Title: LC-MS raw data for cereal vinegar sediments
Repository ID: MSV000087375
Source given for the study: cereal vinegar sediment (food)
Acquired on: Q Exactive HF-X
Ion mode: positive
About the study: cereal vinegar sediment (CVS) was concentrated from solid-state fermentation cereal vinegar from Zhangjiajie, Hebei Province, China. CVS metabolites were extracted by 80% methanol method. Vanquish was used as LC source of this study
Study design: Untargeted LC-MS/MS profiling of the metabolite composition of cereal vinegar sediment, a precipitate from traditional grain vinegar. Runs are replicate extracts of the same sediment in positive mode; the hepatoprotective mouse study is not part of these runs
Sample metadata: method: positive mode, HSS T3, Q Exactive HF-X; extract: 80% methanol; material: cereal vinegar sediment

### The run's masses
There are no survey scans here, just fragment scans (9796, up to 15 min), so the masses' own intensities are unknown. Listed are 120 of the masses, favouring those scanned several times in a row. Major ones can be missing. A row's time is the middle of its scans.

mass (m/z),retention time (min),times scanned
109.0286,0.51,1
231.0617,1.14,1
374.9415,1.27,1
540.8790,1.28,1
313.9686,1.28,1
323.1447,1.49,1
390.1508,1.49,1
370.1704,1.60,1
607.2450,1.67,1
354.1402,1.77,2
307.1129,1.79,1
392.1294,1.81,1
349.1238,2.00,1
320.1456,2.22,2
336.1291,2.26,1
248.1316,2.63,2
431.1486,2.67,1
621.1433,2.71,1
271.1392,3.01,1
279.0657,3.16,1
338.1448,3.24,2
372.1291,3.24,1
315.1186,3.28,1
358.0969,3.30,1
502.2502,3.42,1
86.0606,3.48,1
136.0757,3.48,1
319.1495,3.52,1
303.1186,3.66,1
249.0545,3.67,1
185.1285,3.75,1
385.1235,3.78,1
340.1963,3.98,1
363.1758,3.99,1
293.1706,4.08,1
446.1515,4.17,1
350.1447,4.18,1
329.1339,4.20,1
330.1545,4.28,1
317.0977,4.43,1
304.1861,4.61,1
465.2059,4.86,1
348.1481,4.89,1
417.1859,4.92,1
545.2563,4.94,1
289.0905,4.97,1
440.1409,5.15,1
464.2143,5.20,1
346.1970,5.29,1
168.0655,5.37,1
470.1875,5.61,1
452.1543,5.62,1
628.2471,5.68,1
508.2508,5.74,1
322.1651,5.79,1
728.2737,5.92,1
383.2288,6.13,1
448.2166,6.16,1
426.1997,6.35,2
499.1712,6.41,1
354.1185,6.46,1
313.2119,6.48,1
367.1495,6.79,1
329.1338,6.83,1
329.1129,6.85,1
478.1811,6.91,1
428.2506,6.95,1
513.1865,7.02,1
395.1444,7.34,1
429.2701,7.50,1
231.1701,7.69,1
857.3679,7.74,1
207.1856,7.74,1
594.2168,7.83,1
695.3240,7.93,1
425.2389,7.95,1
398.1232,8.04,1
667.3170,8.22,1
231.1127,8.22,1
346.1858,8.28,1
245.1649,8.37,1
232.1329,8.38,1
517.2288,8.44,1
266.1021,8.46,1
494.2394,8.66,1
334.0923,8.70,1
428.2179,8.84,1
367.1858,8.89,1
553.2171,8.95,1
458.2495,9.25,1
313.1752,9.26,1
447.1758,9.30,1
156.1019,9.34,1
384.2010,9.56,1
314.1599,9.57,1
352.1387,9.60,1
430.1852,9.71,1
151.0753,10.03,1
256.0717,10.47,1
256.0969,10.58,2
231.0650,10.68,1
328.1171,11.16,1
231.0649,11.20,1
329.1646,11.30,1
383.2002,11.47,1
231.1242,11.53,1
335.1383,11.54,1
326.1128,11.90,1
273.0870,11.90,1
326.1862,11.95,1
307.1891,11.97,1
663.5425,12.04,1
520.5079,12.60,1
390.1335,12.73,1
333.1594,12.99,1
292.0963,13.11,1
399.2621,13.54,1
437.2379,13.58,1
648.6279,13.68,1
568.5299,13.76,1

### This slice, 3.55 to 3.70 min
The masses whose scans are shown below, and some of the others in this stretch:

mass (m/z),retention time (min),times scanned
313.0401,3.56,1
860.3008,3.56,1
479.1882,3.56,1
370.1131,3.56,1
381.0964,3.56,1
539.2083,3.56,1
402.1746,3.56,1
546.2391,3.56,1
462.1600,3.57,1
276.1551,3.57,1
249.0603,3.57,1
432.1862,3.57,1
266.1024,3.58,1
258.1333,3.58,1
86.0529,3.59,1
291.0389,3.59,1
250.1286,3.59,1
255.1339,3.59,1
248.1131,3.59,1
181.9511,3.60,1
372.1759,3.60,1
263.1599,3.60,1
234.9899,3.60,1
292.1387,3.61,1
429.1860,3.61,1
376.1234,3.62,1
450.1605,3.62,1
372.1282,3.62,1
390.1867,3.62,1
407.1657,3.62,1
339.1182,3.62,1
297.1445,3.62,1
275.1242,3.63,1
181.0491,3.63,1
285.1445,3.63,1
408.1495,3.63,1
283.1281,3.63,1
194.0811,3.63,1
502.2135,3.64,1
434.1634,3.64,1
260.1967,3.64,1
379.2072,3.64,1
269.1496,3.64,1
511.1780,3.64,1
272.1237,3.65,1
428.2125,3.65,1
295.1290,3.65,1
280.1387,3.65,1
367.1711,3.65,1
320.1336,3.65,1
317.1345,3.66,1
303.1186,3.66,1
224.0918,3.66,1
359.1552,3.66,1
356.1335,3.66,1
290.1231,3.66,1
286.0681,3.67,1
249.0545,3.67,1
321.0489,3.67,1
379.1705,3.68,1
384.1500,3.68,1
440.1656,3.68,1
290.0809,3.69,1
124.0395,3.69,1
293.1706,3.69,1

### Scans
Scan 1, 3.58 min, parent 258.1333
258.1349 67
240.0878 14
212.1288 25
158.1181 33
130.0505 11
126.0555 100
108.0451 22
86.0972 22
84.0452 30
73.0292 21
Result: The ion is C12H20NO5+. Confidence 1.00.

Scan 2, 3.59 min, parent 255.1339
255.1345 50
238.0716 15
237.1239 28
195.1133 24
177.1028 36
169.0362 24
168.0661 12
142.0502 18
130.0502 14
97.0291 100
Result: The ion is C12H19N2O4+. A better scan would help confirm this. Confidence 0.92.

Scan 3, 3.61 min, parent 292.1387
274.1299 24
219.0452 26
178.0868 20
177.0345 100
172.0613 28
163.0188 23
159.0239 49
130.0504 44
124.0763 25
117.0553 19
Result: Best ion formula, uncertain: C12H22NO7+. This ion alone may not settle the call. Much of the strong signal is not assigned to this ion.

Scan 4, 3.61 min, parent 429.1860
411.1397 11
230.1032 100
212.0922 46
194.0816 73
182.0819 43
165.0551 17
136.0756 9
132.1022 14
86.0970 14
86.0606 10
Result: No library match. Formula: undetermined. By mass alone: 132.1022 C6H14NO2+, 86.0970 C5H12N+, 86.0606 C4H8NO+.

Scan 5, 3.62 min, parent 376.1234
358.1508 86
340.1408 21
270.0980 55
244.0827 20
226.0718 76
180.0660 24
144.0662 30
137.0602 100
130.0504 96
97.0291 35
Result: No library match. Formula: undetermined. Precursor loses C5H8O4 to 244.0827. By mass alone: 144.0662 C6H10NO3+, 130.0504 C5H8NO3+, 97.0291 C5H5O2+.

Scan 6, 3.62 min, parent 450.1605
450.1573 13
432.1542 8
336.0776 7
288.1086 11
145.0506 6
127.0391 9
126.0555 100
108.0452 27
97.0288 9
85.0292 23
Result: Likely formula C18H27NO12 ([M+H]+, ion C18H28NO12+). Confidence 0.86.

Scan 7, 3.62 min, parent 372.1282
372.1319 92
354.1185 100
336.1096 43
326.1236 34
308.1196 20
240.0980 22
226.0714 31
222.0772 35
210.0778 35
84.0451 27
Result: Likely formula C16H21NO9 ([M+H]+, ion C16H22NO9+). A better scan would help confirm this. Confidence 0.78.

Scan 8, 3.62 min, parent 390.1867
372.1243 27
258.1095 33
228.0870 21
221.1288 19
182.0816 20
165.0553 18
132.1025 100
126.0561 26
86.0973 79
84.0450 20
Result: Fragment formulas: 258.1095 C10H16N3O5+, 228.0870 C10H14NO5+, 132.1025 C6H14NO2+, 126.0561 C6H8NO2+, 86.0973 C5H12N+, 84.0450 C4H6NO+. Best ion formula, uncertain: C16H28N3O8+. Confidence 0.56.

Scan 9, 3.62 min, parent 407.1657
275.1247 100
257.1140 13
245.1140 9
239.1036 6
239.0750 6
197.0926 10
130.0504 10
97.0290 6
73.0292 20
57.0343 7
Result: Likely formula C16H26N2O10 ([M+H]+, ion C16H27N2O10+). Confidence 0.97.

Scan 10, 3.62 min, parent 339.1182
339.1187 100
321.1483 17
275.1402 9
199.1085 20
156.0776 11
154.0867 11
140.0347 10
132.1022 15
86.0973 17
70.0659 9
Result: Fragment formulas: 199.1085 C9H15N2O3+, 154.0867 C8H12NO2+, 132.1022 C6H14NO2+, 86.0973 C5H12N+. Best ion formula, uncertain: C15H19N2O7+. Confidence 0.82.

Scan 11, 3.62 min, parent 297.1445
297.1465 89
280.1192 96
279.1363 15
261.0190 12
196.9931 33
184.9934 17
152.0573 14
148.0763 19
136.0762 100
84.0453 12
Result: Best ion formula, uncertain: C14H21N2O5+. Confidence 0.84.

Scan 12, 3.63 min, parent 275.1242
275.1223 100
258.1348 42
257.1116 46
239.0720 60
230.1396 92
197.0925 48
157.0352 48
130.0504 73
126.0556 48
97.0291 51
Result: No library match. Formula: undetermined. By mass alone: 130.0504 C5H8NO3+, 126.0556 C6H8NO2+, 97.0291 C5H5O2+.

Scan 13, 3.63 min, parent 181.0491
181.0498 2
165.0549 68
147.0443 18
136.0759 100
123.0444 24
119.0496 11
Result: The ion is C9H9O4+.

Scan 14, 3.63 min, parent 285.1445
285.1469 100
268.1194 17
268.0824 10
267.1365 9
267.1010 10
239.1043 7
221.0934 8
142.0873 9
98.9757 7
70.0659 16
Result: The ion is C13H21N2O5+. Confidence 0.96.

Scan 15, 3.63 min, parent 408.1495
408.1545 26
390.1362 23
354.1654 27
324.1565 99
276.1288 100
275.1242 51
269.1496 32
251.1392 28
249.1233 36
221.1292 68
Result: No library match. Formula: undetermined.

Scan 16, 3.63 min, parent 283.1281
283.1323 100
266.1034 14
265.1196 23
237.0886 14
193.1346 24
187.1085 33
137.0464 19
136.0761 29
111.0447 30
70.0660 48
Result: Assigned product ions: 187.1085 C8H15N2O3+, 70.0660 C4H8N+. Level 4: C13H19N2O5+.

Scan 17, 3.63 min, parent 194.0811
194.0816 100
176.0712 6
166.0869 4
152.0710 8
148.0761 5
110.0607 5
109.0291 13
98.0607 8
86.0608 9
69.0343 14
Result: The ion is C10H12NO3+. Possibly formed in the source. Confidence 1.00.

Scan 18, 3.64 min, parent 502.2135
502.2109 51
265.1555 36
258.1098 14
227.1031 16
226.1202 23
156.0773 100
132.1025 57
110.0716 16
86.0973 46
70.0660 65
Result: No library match. Ranked ion formulas (unconfirmed): C20H32N5O10+, score 0.18. By mass alone: 156.0773 C6H10N3O2+, 132.1025 C6H14NO2+, 110.0716 C5H8N3+, 86.0973 C5H12N+, 70.0660 C4H8N+.

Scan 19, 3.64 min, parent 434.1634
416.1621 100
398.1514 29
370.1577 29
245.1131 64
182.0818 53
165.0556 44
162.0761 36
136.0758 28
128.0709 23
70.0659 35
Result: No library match. Formula: undetermined. By mass alone: 128.0709 C6H10NO2+, 70.0659 C4H8N+.

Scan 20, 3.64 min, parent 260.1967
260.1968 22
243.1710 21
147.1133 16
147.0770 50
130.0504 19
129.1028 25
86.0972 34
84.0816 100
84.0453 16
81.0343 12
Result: Likely formula C12H25N3O3 ([M+H]+, ion C12H26N3O3+). Confidence 0.96. Class: Carboxylic acids and derivatives.
Candidates for C12H25N3O3 [M+H]+, with the chance of each:
- 0.09 Lysyl-Isoleucine, CCC(C)C(NC(=O)C(N)CCCCN)C(=O)O
- 0.05 isoleucyl-lysine, CCC(C)C(N)C(=O)NC(CCCCN)C(=O)O
- 0.05 H-Lys-Leu-OH, CC(C)CC(NC(=O)C(N)CCCCN)C(=O)O
- 0.03 6-amino-2-(2-aminohexanoylamino)hexanoic acid, CCCCC(N)C(=O)NC(CCCCN)C(=O)O
- 0.78 something else

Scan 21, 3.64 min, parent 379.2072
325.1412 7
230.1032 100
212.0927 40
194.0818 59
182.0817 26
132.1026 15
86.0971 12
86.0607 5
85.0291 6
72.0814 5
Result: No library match. Ranked ion formulas (unconfirmed): C16H31N2O8+, score 0.37. By mass alone: 132.1026 C6H14NO2+, 86.0971 C5H12N+, 86.0607 C4H8NO+, 85.0291 C4H5O2+, 72.0814 C4H10N+.

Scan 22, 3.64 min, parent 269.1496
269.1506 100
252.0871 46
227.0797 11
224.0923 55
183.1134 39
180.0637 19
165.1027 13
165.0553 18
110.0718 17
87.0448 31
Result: Peaks explained: 224.0923 C11H14NO4+, 183.1134 C9H15N2O2+, 87.0448 C4H7O2+. Best ion formula, uncertain: C13H21N2O4+. Confidence 0.56.

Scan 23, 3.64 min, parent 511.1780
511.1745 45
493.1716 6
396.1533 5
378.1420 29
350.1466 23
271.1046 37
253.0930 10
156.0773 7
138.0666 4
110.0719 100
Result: Likely formula C20H26N6O10 ([M+H]+, ion C20H27N6O10+). Confidence 0.92. Class: Polypeptides.
Candidates, with the chance of each:
- 0.08 O=C(O)CCC(NC(=O)C1CCC(=O)N1)C(=O)NC(Cc1cnc[nH]1)C(=O)NC(CC(=O)O)C(=O)O as [M+H]+ (in silico)
- 0.04 NC(CCC(=O)O)C(=O)NC(CCC(=O)O)C(=O)NC(Cc1cnc[nH]1)C(=O)NC(CC(=O)O)C(=O)O as [M+H-H2O]+ (in silico)
- 0.88 something else

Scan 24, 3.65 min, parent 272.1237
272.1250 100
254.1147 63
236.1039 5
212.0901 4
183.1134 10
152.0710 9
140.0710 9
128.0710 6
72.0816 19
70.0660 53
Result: Assigned ions: 254.1147 C11H16N3O4+, 183.1134 C9H15N2O2+, 152.0710 C8H10NO2+, 140.0710 C7H10NO2+, 72.0816 C4H10N+, 70.0660 C4H8N+. The ion is C11H18N3O5+. Confidence 0.97.

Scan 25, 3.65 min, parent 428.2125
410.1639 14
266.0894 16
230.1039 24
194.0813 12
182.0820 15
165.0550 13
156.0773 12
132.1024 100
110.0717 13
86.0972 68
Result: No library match. Formula: undetermined. By mass alone: 156.0773 C6H10N3O2+, 132.1024 C6H14NO2+, 110.0717 C5H8N3+, 86.0972 C5H12N+.

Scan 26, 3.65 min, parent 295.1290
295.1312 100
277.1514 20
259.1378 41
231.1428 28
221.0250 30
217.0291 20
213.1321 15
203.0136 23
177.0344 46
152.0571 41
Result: Best ion formula, uncertain: C14H19N2O5+. This ion alone may not settle the call.

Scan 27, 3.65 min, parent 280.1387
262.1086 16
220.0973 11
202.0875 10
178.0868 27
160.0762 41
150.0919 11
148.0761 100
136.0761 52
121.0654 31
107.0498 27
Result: Peaks explained: 160.0762 C10H10NO+, 148.0761 C9H10NO+, 136.0761 C8H10NO+. Best ion formula, uncertain: C11H22NO7+. Confidence 0.56.

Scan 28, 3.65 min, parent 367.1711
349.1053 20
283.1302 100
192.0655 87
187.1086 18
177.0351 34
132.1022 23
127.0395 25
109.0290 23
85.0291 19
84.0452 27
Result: Best ion formula, uncertain: C14H27N2O9+. This spectrum alone may not be enough to confirm it. Confidence 0.68.

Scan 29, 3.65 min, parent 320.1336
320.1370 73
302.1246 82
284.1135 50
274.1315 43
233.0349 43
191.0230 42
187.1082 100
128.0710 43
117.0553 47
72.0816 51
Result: Likely formula C13H21NO8 ([M+H]+, ion C13H22NO8+). Confidence 0.88. Class: Carboxylic acids and derivatives. A better scan would help confirm this.

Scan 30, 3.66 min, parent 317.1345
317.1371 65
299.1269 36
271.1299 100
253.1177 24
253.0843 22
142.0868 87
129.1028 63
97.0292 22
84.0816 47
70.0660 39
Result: Best ion formula, uncertain: C13H21N2O7+. This ion alone may not settle the call. Confidence 0.88.

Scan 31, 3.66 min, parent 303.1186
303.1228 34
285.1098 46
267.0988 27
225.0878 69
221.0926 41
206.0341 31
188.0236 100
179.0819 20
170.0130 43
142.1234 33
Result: Likely formula C12H18N2O7 ([M+H]+, ion C12H19N2O7+). Confidence 0.78.

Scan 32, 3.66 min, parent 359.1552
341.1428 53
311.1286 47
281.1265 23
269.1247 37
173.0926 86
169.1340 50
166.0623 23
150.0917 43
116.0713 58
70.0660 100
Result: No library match. Ranked ion formulas (unconfirmed): C14H23N4O7+, score 0.23. By mass alone: 173.0926 C7H13N2O3+, 169.1340 C9H17N2O+, 150.0917 C9H12NO+, 116.0713 C5H10NO2+, 70.0660 C4H8N+.

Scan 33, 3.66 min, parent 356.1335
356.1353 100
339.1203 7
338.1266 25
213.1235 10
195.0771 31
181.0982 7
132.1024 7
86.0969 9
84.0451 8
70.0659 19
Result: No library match. Formula: undetermined. By mass alone: 132.1024 C6H14NO2+, 86.0969 C5H12N+, 84.0451 C4H6NO+, 70.0659 C4H8N+.

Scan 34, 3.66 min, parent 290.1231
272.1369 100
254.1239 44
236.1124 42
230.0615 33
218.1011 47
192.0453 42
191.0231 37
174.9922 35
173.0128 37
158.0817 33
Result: Best ion formula, uncertain: C12H20NO7+.

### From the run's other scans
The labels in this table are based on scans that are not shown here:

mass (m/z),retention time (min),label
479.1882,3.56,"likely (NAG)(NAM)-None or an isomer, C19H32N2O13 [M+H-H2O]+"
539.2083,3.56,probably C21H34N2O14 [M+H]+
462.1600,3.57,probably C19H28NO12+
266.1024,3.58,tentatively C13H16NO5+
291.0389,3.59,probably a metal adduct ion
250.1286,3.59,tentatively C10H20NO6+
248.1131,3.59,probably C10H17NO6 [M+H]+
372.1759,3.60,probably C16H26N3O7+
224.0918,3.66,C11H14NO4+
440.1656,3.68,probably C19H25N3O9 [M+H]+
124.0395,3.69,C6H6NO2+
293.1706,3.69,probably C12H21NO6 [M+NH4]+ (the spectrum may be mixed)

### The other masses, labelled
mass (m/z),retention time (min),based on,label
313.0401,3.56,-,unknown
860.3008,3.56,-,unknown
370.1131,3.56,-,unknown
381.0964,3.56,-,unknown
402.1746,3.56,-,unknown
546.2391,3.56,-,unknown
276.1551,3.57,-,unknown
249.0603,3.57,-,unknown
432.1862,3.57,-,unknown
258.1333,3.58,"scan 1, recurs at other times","C12H20NO5+ (perhaps background, or a peak's tail)"
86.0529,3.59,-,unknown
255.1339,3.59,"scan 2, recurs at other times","probably C12H19N2O4+ (perhaps background, or a peak's tail)"
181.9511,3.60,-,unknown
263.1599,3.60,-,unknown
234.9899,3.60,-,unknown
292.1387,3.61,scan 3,tentatively C12H22NO7+ (the spectrum may be mixed)
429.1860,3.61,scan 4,unknown
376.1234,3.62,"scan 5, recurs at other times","unknown (perhaps background, or a peak's tail)"
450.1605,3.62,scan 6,probably C18H27NO12 [M+H]+
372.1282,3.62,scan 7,probably C16H21NO9 [M+H]+
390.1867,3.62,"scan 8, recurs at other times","tentatively C16H28N3O8+ (perhaps background, or a peak's tail)"
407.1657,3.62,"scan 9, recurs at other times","probably C16H26N2O10 [M+H]+ (perhaps background, or a peak's tail)"
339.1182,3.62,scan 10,tentatively C15H19N2O7+
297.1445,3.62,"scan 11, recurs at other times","tentatively C14H21N2O5+ (perhaps background, or a peak's tail)"
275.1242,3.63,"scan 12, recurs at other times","unknown (perhaps background, or a peak's tail)"
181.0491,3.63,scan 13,probably C9H9O4+
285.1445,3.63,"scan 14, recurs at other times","C13H21N2O5+ (perhaps background, or a peak's tail)"
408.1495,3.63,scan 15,unknown
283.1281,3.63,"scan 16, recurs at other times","C13H19N2O5+ (perhaps background, or a peak's tail)"
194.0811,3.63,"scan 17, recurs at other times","C10H12NO3+ (perhaps background, or a peak's tail)"
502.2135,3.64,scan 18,unknown
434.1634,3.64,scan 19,unknown
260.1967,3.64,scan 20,probably C12H25N3O3 [M+H]+
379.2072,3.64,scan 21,unknown
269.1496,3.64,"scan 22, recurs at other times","tentatively C13H21N2O4+ (perhaps background, or a peak's tail)"
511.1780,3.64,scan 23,probably C20H26N6O10 [M+H]+
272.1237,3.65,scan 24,C11H18N3O5+
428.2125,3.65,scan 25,unknown
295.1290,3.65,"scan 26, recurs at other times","tentatively C14H19N2O5+ (perhaps background, or a peak's tail)"
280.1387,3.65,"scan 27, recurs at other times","tentatively C11H22NO7+ (perhaps background, or a peak's tail)"
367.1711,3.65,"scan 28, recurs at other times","tentatively C14H27N2O9+ (perhaps background, or a peak's tail)"
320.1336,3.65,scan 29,probably C13H21NO8 [M+H]+
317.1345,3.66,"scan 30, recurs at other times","tentatively C13H21N2O7+ (perhaps background, or a peak's tail)"
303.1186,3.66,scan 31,probably C12H18N2O7 [M+H]+
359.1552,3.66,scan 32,unknown
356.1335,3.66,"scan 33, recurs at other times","unknown (perhaps background, or a peak's tail)"
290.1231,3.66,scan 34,tentatively C12H20NO7+
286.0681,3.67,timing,probably [M+K]+ of the molecule that gives 248.1131 (C10H17NO6)
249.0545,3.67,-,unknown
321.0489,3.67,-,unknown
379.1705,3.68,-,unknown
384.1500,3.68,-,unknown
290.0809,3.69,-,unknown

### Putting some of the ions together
- At 3.59 min, 2 masses probably come from one molecule, C10H17NO6: 248.1131 [M+H]+ and 286.0681 [M+K]+.